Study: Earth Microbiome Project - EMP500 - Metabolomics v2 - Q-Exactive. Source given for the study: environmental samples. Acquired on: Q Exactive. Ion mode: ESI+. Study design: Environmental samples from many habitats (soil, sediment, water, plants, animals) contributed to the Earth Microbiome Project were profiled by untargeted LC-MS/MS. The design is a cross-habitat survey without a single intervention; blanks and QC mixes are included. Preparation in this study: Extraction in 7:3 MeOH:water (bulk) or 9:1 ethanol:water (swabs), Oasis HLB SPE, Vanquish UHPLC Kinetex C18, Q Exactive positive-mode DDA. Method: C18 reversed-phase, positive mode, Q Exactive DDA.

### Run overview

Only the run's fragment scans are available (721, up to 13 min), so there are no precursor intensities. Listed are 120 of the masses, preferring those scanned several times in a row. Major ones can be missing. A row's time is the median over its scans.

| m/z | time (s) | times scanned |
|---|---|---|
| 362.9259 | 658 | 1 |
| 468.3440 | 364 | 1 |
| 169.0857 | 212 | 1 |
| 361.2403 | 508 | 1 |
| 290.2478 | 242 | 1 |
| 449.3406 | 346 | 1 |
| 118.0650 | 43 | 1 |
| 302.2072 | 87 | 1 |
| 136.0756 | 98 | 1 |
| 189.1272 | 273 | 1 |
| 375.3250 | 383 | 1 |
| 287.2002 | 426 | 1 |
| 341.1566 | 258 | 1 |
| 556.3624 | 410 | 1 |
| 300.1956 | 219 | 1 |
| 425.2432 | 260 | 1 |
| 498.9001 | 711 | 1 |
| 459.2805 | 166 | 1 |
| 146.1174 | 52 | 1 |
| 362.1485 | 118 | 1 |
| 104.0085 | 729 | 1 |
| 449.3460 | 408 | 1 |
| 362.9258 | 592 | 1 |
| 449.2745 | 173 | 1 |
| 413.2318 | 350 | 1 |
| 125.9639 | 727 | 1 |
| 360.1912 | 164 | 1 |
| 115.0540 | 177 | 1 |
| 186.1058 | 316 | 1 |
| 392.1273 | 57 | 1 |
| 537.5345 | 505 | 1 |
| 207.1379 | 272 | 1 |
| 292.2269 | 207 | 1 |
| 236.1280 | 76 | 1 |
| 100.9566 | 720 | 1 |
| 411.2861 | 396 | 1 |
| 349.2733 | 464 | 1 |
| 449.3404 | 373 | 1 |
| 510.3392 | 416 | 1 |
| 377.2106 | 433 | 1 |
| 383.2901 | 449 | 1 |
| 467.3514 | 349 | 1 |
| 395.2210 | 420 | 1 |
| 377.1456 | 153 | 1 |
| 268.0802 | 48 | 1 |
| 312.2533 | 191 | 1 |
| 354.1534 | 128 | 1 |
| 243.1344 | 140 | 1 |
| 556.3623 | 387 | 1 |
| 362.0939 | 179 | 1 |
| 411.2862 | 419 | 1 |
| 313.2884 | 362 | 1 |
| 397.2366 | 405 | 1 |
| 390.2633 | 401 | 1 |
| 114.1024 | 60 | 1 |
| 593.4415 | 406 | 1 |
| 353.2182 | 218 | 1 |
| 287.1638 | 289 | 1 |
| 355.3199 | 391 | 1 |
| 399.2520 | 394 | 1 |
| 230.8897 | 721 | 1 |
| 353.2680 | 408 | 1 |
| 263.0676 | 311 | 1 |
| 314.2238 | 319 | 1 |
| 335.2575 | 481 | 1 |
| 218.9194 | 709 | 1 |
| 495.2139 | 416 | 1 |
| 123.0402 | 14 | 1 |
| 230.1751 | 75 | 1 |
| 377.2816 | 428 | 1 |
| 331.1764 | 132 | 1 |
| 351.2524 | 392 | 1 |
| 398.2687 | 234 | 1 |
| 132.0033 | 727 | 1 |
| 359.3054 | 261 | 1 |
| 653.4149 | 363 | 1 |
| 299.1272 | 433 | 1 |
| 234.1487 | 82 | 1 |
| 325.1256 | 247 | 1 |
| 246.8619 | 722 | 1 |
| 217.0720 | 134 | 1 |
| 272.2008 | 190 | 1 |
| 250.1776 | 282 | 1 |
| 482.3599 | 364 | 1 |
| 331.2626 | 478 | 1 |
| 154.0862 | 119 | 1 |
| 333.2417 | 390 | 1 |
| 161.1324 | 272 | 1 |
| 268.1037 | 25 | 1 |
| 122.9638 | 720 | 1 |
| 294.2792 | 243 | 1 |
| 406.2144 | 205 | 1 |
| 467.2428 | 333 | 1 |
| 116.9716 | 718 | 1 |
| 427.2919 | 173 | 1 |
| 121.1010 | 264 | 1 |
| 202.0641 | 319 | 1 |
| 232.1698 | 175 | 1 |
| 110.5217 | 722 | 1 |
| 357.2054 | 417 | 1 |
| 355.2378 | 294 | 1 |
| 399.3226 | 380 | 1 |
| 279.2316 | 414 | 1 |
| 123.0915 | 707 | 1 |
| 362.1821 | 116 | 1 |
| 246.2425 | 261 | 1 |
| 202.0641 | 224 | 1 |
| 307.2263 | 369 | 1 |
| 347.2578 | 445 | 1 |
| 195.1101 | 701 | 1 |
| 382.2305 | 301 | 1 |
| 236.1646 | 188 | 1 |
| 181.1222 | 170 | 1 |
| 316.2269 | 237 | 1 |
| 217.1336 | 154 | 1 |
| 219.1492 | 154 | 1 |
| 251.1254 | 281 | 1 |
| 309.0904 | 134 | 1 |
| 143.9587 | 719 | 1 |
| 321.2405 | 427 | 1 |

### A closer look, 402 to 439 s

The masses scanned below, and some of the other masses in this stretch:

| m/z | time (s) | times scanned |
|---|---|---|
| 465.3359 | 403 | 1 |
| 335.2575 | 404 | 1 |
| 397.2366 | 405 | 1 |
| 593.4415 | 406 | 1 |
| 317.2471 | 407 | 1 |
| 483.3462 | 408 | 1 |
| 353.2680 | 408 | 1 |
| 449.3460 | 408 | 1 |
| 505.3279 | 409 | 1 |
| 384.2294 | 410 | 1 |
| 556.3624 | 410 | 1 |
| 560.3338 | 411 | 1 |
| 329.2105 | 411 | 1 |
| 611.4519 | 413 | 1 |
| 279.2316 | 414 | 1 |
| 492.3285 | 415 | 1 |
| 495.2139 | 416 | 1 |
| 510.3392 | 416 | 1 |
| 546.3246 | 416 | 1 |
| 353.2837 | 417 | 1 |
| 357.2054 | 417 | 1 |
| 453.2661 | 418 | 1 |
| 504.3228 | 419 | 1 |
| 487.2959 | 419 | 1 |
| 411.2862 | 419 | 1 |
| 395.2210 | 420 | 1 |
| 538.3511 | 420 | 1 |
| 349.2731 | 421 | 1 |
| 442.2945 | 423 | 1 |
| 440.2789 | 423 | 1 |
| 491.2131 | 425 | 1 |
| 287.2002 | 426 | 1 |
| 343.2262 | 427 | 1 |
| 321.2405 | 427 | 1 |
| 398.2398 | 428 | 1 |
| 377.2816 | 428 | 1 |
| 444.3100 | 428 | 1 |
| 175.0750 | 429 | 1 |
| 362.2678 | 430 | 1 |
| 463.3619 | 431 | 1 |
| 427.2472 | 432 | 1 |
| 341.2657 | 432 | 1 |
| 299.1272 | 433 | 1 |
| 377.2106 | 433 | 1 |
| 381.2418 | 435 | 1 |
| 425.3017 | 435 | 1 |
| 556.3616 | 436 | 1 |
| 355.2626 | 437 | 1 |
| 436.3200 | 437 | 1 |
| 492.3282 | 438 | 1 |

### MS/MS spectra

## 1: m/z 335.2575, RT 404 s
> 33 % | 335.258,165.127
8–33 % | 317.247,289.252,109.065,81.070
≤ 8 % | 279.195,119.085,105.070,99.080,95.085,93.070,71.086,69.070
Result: Ion formula C21H35O3+; adduct and structure open.
Peak formulas, by exact mass:
m/z 69.070 C5H9+
m/z 71.086 C5H11+
m/z 81.070 C6H9+
m/z 93.070 C7H9+
m/z 95.085 C7H11+
m/z 99.080 C6H11O+
m/z 105.070 C8H9+
m/z 109.065 C7H9O+
m/z 119.085 C9H11+
m/z 165.127 C11H17O+
m/z 279.195 C17H27O3+ (C4H8 lost)
m/z 289.252 C20H33O+ (CH2O2 lost)
m/z 317.247 C21H33O2+ (H2O lost)
m/z 335.258 C21H35O3+ (precursor)

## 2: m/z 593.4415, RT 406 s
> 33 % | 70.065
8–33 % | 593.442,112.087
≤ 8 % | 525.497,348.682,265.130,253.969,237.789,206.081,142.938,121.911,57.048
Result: Small ions: 112.087 C5H10N3+, 70.065 C4H8N+. No formula scored well. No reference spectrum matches.

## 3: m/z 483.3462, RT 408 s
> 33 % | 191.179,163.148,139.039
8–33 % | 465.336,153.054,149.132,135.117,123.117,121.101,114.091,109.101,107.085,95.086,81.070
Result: Best ion formula, uncertain: C31H47O4+. This scan alone may not settle the call.
Peak formulas, by exact mass:
m/z 81.070 C6H9+
m/z 95.086 C7H11+
m/z 107.085 C8H11+
m/z 109.101 C8H13+
m/z 121.101 C9H13+
m/z 123.117 C9H15+
m/z 135.117 C10H15+
m/z 139.039 C7H7O3+
m/z 149.132 C11H17+
m/z 153.054 C8H9O3+
m/z 163.148 C12H19+
m/z 191.179 C14H23+
m/z 465.336 C31H45O3+ (H2O lost)

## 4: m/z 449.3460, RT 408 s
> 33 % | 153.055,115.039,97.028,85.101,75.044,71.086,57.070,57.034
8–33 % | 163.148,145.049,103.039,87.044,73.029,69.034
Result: Formula candidates: C24H49O7+, score 0.82. Top candidate: [M+H]+ of C24H48O7. Assuming C24H49O7+: assigned ions: 163.148 C12H19+, 153.055 C8H9O3+, 145.049 C6H9O4+, 115.039 C5H7O3+, 103.039 C4H7O3+, 97.028 C5H5O2+, 87.044 C4H7O2+, 85.101 C6H13+, 75.044 C3H7O2+, 73.029 C3H5O2+, 71.086 C5H11+, 69.034 C4H5O+, 57.070 C4H9+, 57.034 C3H5O+. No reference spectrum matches.

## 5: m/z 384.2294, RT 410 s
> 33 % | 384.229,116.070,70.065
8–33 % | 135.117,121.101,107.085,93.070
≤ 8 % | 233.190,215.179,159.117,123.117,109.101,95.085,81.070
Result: Small ions: 135.117 C10H15+, 121.101 C9H13+, 116.070 C5H10NO2+, 109.101 C8H13+, 107.085 C8H11+, 95.085 C7H11+, 93.070 C7H9+, 81.070 C6H9+, 70.065 C4H8N+. Formula candidates: C20H35NO4P+, score 0.31. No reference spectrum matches.

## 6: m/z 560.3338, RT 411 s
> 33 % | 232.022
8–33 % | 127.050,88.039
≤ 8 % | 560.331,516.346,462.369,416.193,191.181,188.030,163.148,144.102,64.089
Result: Small ions: 163.148 C12H19+, 144.102 C7H14NO2+, 127.050 C5H7N2O2+, 88.039 C3H6NO2+. No formula scored well. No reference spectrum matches.

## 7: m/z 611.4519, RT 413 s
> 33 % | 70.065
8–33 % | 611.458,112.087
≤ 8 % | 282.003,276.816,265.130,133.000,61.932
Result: Best ion formula, uncertain: C36H59N4O4+.
Peak formulas, by exact mass:
m/z 70.065 C4H8N+
m/z 112.087 C5H10N3+
m/z 265.130 C12H17N4O3+
m/z 611.458 C36H59N4O4+ (precursor)

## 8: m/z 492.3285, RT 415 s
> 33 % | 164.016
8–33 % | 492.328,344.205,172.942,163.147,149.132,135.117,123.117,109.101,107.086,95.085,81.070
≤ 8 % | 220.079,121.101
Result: Small ions: 163.147 C12H19+, 149.132 C11H17+, 135.117 C10H15+, 123.117 C9H15+, 121.101 C9H13+, 109.101 C8H13+, 107.086 C8H11+, 95.085 C7H11+, 81.070 C6H9+. No formula scored well. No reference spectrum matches.

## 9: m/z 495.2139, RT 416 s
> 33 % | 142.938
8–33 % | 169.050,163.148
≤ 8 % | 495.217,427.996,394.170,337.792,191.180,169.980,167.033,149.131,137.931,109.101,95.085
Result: Small ions: 169.050 C8H9O4+, 163.148 C12H19+. No formula scored well. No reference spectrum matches.

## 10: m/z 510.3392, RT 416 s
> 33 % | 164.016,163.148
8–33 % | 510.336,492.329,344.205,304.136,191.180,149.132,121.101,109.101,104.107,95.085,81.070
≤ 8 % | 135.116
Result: Losses from the precursor: H2O to 492.329. Formula candidates: C26H49NNaO7+, score 0.80; C32H48NO2S+, score 0.20. Top candidate: [M+Na]+ of C26H49NO7. Assuming C26H49NNaO7+: assigned product ions: 492.329 C26H47NNaO6+, 304.136 C11H23NNaO7+, 191.180 C14H23+, 164.016 C2H7NNaO6+, 163.148 C12H19+, 149.132 C11H17+, 135.116 C10H15+, 121.101 C9H13+, 109.101 C8H13+, 104.107 C5H14NO+, 95.085 C7H11+, 81.070 C6H9+. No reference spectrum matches.

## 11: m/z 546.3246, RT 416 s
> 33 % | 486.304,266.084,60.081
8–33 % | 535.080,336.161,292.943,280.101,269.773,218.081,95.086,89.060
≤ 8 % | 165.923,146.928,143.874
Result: Losses from the precursor: C2H4O2 to 486.304. Small ions: 95.086 C7H11+, 89.060 C4H9O2+, 60.081 C3H10N+. No formula scored well. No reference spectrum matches.

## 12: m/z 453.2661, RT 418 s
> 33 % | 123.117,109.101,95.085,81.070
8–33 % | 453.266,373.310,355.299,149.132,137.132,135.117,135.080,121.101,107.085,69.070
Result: Best ion formula, uncertain: C25H41O5S+.
Ranked candidates for C25H40O5S [M+H]+:
0.10 halisulfate-7, CC1CCC2C(=CCCC2(C)C)C1(C)CCC(CCCc1ccoc1)COS(=O)(=O)O
0.05 CC(=CCCC(CCCc1ccoc1)COS(=O)(=O)O)CCC1(C)C(C)=CCCC1C
0.04 CC1=CCC2C(C)(C)CCCC2(C)C1CC(OS(=O)(=O)O)C(C)CCCc1ccoc1
0.03 C=C1CCCC2C1(C)CCC(C)C2(C)CCC(CCCc1ccoc1)COS(=O)(=O)O
0.78 none of these
Peak formulas, by exact mass:
m/z 69.070 C5H9+
m/z 81.070 C6H9+
m/z 95.085 C7H11+
m/z 107.085 C8H11+
m/z 109.101 C8H13+
m/z 121.101 C9H13+
m/z 123.117 C9H15+
m/z 135.080 C9H11O+
m/z 135.117 C10H15+
m/z 137.132 C10H17+
m/z 149.132 C11H17+
m/z 355.299 C25H39O+ (H2O4S lost)
m/z 373.310 C25H41O2+ (SO3 lost)
m/z 453.266 C25H41O5S+ (precursor)

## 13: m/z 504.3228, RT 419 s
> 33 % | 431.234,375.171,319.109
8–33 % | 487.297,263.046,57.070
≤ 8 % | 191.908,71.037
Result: Tentatively CC(C)(C)c1cc2c(c(C(C)(C)C)c1)OP(=O)(O)Oc1c(cc(C(C)(C)C)cc1C(C)(C)C)C2 (C29H43O4P, [M+NH4]+).
Ranked candidates for C29H43O4P [M+NH4]+:
0.63 CC(C)(C)c1cc2c(c(C(C)(C)C)c1)OP(=O)(O)Oc1c(cc(C(C)(C)C)cc1C(C)(C)C)C2
0.37 none of these
Peak formulas, by exact mass:
m/z 57.070 C4H9+
m/z 263.046 C13H12O4P+
m/z 319.109 C17H20O4P+
m/z 375.171 C21H28O4P+
m/z 431.234 C25H36O4P+ (C4H11N lost)
m/z 487.297 C29H44O4P+ (NH3 lost)

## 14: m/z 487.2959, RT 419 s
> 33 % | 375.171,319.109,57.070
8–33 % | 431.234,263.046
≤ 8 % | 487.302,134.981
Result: Elutes with scan 13, and together they fit one molecule, C29H43O4P, as [M+NH4]+ there and [M+H]+ here. Tentatively CC(C)(C)c1cc2c(c(C(C)(C)C)c1)OP(=O)(O)Oc1c(cc(C(C)(C)C)cc1C(C)(C)C)C2 (C29H43O4P, [M+H]+). Likely class: Organic phosphoric acids and derivatives.
Ranked candidates for C29H43O4P [M+H]+:
0.54 CC(C)(C)c1cc2c(c(C(C)(C)C)c1)OP(=O)(O)Oc1c(cc(C(C)(C)C)cc1C(C)(C)C)C2
0.04 CC(C)(C)c1ccc2c(C(C)(C)C)c1Cc1c(C(C)(C)C)ccc(c1C(C)(C)C)OP(=O)(O)O2
0.04 COP1(=O)Oc2c(cc(C(C)(C)C)cc2C(C)(C)C)-c2cc(C(C)(C)C)cc(C(C)(C)C)c2O1
0.04 CC(C)(C)c1cc2c(c(C(C)(C)C)c1)Cc1c(cc(C(C)(C)C)cc1C(C)(C)C)OP(=O)(O)O2
0.34 none of these
Peak formulas, by exact mass:
m/z 57.070 C4H9+
m/z 263.046 C13H12O4P+
m/z 319.109 C17H20O4P+
m/z 375.171 C21H28O4P+
m/z 431.234 C25H36O4P+ (C4H8 lost)
m/z 487.302 C29H44O4P+ (precursor)

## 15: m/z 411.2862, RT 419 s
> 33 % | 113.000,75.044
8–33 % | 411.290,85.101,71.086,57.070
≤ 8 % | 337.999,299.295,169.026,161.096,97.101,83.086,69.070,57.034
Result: Tentatively mlpa(O-16:0), CCCCCCCCCCCCCCCCOCC(O)COP(=O)(O)OC or a related isomer (C20H43O6P, [M+H]+). Likely class: Glycerophospholipids.
Peak formulas, by exact mass:
m/z 57.034 C3H5O+
m/z 57.070 C4H9+
m/z 71.086 C5H11+
m/z 75.044 C3H7O2+
m/z 85.101 C6H13+
m/z 113.000 CH6O4P+
m/z 411.290 C20H44O6P+ (precursor)

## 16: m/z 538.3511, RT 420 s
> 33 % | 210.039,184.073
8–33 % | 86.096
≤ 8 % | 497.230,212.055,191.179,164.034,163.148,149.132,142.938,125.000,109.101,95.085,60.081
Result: Small ions: 86.096 C5H12N+. Formula candidates: C26H53NO8P+, score 0.23; C33H48NO5+, score 0.16. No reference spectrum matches.

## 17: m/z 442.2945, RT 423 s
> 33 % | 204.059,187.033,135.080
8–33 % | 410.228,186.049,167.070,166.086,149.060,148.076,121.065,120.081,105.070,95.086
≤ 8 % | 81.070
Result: Best ion formula, uncertain: C27H40NO4+.
Peak formulas, by exact mass:
m/z 81.070 C6H9+
m/z 95.086 C7H11+
m/z 105.070 C8H9+
m/z 120.081 C8H10N+
m/z 121.065 C8H9O+
m/z 135.080 C9H11O+
m/z 148.076 C9H10NO+
m/z 149.060 C9H9O2+
m/z 166.086 C9H12NO2+
m/z 167.070 C9H11O3+

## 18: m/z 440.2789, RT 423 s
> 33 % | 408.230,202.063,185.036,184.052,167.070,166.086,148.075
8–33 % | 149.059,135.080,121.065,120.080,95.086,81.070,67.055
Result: Small ions: 135.080 C9H11O+, 121.065 C8H9O+, 120.080 C8H10N+, 95.086 C7H11+, 81.070 C6H9+, 67.055 C5H7+. No formula scored well. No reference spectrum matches.

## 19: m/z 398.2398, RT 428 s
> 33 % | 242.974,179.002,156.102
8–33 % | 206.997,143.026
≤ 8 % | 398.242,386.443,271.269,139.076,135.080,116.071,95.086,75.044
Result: Small ions: 156.102 C8H14NO2+, 139.076 C8H11O2+, 135.080 C9H11O+. No formula scored well. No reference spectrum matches.

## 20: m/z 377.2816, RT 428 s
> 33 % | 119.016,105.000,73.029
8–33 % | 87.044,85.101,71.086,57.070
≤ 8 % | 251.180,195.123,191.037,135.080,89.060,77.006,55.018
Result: Ion formula C25H38NaO+; adduct and structure open. Another ion of the same compound would help confirm this. Some main peaks are unassigned, so the spectrum may be mixed.

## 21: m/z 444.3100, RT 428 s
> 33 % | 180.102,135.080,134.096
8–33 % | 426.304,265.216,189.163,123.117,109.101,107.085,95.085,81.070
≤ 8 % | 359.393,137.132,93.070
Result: C27H42NO4+; most likely C27H41NO4 as [M+H]+. No structure assigned.
Peak formulas, by exact mass:
m/z 81.070 C6H9+
m/z 93.070 C7H9+
m/z 95.085 C7H11+
m/z 107.085 C8H11+
m/z 109.101 C8H13+
m/z 123.117 C9H15+
m/z 134.096 C9H12N+
m/z 135.080 C9H11O+
m/z 137.132 C10H17+
m/z 180.102 C10H14NO2+
m/z 189.163 C14H21+
m/z 265.216 C17H29O2+

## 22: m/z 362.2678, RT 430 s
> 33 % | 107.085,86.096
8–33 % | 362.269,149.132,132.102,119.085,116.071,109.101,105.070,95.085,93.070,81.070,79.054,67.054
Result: Ion formula C22H36NO3+; adduct and structure open.
Peak formulas, by exact mass:
m/z 67.054 C5H7+
m/z 79.054 C6H7+
m/z 81.070 C6H9+
m/z 86.096 C5H12N+
m/z 93.070 C7H9+
m/z 95.085 C7H11+
m/z 105.070 C8H9+
m/z 107.085 C8H11+
m/z 109.101 C8H13+
m/z 116.071 C5H10NO2+
m/z 119.085 C9H11+
m/z 132.102 C6H14NO2+
m/z 149.132 C11H17+
m/z 362.269 C22H36NO3+ (precursor)

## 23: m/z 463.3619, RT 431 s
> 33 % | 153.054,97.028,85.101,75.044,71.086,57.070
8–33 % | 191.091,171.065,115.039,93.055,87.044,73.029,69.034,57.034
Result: C25H51O7+; most likely C25H50O7 as [M+H]+. No structure assigned.
Ranked candidates for C25H50O7 [M+H]+:
0.20 sacrotride A, CCCCCCC(C)CCCCCCCCCOCC(O)COC1C(O)C(O)C(O)C1O
0.09 CC(C)CCCCCCCCCCCCCCOCC(O)COC1C(O)C(O)C(O)C1O
0.03 CCCCCCCCCCCCCCCCCOCC(O)COC1C(O)C(O)C(O)C1O (in silico)
0.68 none of these
Peak formulas, by exact mass:
m/z 57.034 C3H5O+
m/z 57.070 C4H9+
m/z 69.034 C4H5O+
m/z 71.086 C5H11+
m/z 73.029 C3H5O2+
m/z 75.044 C3H7O2+
m/z 85.101 C6H13+
m/z 87.044 C4H7O2+
m/z 93.055 C3H9O3+
m/z 97.028 C5H5O2+
m/z 115.039 C5H7O3+
m/z 153.054 C8H9O3+
m/z 171.065 C8H11O4+
m/z 191.091 C8H15O5+

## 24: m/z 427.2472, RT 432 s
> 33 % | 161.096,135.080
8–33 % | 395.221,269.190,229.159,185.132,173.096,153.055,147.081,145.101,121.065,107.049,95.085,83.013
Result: C26H35O5+; most likely C26H34O5 as [M+H]+. No structure assigned. Likely class: Prenol lipids.
Peak formulas, by exact mass:
m/z 83.013 C4H3O2+
m/z 95.085 C7H11+
m/z 107.049 C7H7O+
m/z 121.065 C8H9O+
m/z 135.080 C9H11O+
m/z 145.101 C11H13+
m/z 147.081 C10H11O+
m/z 153.055 C8H9O3+
m/z 161.096 C11H13O+
m/z 173.096 C12H13O+
m/z 185.132 C14H17+
m/z 229.159 C16H21O+
m/z 269.190 C19H25O+
m/z 395.221 C25H31O4+ (CH4O lost)

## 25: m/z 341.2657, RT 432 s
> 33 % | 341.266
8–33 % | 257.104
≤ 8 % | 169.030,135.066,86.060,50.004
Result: Ion formula C18H38NaO4+; adduct and structure open. Another ion of the same compound would help confirm this.

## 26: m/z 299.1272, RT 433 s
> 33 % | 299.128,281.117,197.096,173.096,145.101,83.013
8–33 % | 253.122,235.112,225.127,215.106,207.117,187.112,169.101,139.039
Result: Ion formula C18H19O4+; adduct and structure open.
Peak formulas, by exact mass:
m/z 83.013 C4H3O2+
m/z 139.039 C7H7O3+
m/z 145.101 C11H13+
m/z 169.101 C13H13+
m/z 173.096 C12H13O+
m/z 187.112 C13H15O+
m/z 197.096 C14H13O+
m/z 207.117 C16H15+ (C2H4O4 lost)
m/z 215.106 C14H15O2+ (C4H4O2 lost)
m/z 225.127 C16H17O+ (C2H2O3 lost)
m/z 235.112 C17H15O+ (CH2O2 + H2O lost)
m/z 253.122 C17H17O2+ (CH2O2 lost)
m/z 281.117 C18H17O3+ (H2O lost)
m/z 299.128 C18H19O4+ (precursor)

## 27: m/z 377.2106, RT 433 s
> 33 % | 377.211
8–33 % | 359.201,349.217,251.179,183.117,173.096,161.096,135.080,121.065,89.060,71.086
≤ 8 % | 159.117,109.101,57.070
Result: Ion formula C25H29O3+; adduct and structure open.
Peak formulas, by exact mass:
m/z 57.070 C4H9+
m/z 71.086 C5H11+
m/z 109.101 C8H13+
m/z 121.065 C8H9O+
m/z 135.080 C9H11O+
m/z 159.117 C12H15+
m/z 161.096 C11H13O+
m/z 173.096 C12H13O+
m/z 183.117 C14H15+
m/z 251.179 C19H23+
m/z 349.217 C24H29O2+ (CO lost)
m/z 359.201 C25H27O2+ (H2O lost)
m/z 377.211 C25H29O3+ (precursor)

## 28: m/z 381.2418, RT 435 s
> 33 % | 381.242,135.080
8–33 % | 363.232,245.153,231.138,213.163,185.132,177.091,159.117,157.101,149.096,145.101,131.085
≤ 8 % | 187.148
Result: Ion formula C25H33O3+; adduct and structure open.
Peak formulas, by exact mass:
m/z 131.085 C10H11+
m/z 135.080 C9H11O+
m/z 145.101 C11H13+
m/z 149.096 C10H13O+
m/z 157.101 C12H13+
m/z 159.117 C12H15+
m/z 177.091 C11H13O2+
m/z 185.132 C14H17+
m/z 187.148 C14H19+
m/z 213.163 C16H21+
m/z 231.138 C15H19O2+
m/z 245.153 C16H21O2+
m/z 363.232 C25H31O2+ (H2O lost)
m/z 381.242 C25H33O3+ (precursor)

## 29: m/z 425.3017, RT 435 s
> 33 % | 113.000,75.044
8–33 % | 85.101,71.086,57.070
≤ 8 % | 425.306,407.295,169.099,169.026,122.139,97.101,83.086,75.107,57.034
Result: C21H46O6P+; most likely C21H45O6P as [M+H]+. No structure assigned. Likely class: Glycerophospholipids.
Ranked candidates for C21H45O6P [M+H]+:
0.15 CCCCCCCCCCCCCCCCCOCC(O)COP(=O)(O)OC (in silico)
0.03 COP(=O)(O)OCC(O)COCCCCCCCCCCCCCCC(C)C (in silico)
0.03 CCCCCCCC(C)CCCCCCCCOCC(O)COP(=O)(O)OC (in silico)
0.79 none of these
Peak formulas, by exact mass:
m/z 57.034 C3H5O+
m/z 57.070 C4H9+
m/z 71.086 C5H11+
m/z 75.044 C3H7O2+
m/z 85.101 C6H13+
m/z 113.000 CH6O4P+
m/z 425.306 C21H46O6P+ (precursor)

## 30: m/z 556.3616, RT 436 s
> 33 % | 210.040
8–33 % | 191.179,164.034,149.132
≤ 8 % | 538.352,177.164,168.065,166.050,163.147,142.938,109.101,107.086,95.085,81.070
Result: Formula candidates: C33H50NO6+, score 0.54; C26H55NO9P+, score 0.39. Assuming C33H50NO6+: assigned product ions: 538.352 C33H48NO5+, 210.040 C9H8NO5+, 191.179 C14H23+, 166.050 C8H8NO3+, 164.034 C8H6NO3+, 163.147 C12H19+, 149.132 C11H17+, 109.101 C8H13+, 95.085 C7H11+, 81.070 C6H9+. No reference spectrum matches.

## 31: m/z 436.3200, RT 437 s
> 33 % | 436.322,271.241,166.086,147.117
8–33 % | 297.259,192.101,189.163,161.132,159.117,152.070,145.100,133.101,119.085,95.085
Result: Formula candidates: C29H42NO2+, score 0.69. Assuming C29H42NO2+: fragments: 271.241 C20H31+, 192.101 C11H14NO2+, 166.086 C9H12NO2+, 161.132 C12H17+, 159.117 C12H15+, 152.070 C8H10NO2+, 147.117 C11H15+, 145.100 C11H13+, 133.101 C10H13+, 119.085 C9H11+, 95.085 C7H11+. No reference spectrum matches. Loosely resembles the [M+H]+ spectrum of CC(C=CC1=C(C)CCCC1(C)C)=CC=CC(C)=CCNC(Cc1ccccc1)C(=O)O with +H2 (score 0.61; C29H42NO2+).

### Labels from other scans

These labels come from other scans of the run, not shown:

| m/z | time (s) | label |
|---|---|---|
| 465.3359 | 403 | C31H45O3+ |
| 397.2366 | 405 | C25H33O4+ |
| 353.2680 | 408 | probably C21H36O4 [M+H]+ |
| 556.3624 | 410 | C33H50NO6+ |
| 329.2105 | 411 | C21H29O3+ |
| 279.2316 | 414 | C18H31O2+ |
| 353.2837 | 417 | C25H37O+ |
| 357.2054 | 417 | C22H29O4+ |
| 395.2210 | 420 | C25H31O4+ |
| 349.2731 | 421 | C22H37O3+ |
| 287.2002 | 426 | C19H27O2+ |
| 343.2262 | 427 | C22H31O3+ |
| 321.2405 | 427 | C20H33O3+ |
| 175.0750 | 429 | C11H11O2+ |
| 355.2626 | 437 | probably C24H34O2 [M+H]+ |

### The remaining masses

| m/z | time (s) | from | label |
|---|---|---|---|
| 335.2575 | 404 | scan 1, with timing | probably [M+H-H2O]+ of the molecule that gives 353.2680 (C21H36O4) |
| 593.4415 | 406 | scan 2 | unassigned |
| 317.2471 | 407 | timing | probably [M+H-2H2O]+ of the molecule that gives 353.2680 (C21H36O4) |
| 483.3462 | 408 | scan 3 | tentatively C31H47O4+ |
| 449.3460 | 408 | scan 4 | unassigned |
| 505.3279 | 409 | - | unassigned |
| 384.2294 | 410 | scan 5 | unassigned |
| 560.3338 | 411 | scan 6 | unassigned |
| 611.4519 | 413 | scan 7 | tentatively C36H59N4O4+ |
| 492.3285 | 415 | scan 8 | unassigned |
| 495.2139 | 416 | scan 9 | unassigned |
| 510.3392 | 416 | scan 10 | unassigned |
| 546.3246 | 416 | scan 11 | unassigned |
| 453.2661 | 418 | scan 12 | tentatively C25H41O5S+ |
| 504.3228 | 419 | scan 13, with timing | probably [M+NH4]+ of the molecule that gives 487.2959 (C29H43O4P), usually a lab contaminant |
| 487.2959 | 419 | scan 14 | tentatively CC(C)(C)c1cc2c(c(C(C)(C)C)c1)OP(=O)(O)Oc1c(cc(C(C)(C)C)cc1C(C)(C)C)C2, C29H43O4P [M+H]+, usually a lab contaminant |
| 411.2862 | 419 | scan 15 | tentatively mlpa(O-16:0) or an isomer, C20H43O6P [M+H]+ |
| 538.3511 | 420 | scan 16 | unassigned |
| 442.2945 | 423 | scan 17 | tentatively C27H40NO4+ |
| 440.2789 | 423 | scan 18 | unassigned |
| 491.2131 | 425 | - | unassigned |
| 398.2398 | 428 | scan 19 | unassigned |
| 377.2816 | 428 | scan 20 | probably C25H38NaO+ (the spectrum may be mixed) |
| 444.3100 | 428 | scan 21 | probably C27H41NO4 [M+H]+ |
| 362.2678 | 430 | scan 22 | C22H36NO3+ |
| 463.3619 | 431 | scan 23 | probably C25H50O7 [M+H]+ |
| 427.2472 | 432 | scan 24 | probably C26H34O5 [M+H]+ |
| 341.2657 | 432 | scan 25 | probably C18H38NaO4+ |
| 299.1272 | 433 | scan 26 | C18H19O4+ |
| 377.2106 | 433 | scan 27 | C25H29O3+ |
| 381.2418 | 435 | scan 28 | C25H33O3+ |
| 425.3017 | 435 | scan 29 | probably C21H45O6P [M+H]+ |
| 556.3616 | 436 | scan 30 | unassigned |
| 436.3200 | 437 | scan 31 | unassigned |
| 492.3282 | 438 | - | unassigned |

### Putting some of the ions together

- At 408 s, 3 masses probably come from one molecule, C21H36O4: 353.2680 [M+H]+, 335.2575 [M+H-H2O]+ and 317.2471 [M+H-2H2O]+.
- At 419 s, 2 masses probably come from one molecule, tentatively CC(C)(C)c1cc2c(c(C(C)(C)C)c1)OP(=O)(O)Oc1c(cc(C(C)(C)C)cc1C(C)(C)C)C2 (C29H43O4P), usually a lab contaminant: 487.2959 [M+H]+ and 504.3228 [M+NH4]+.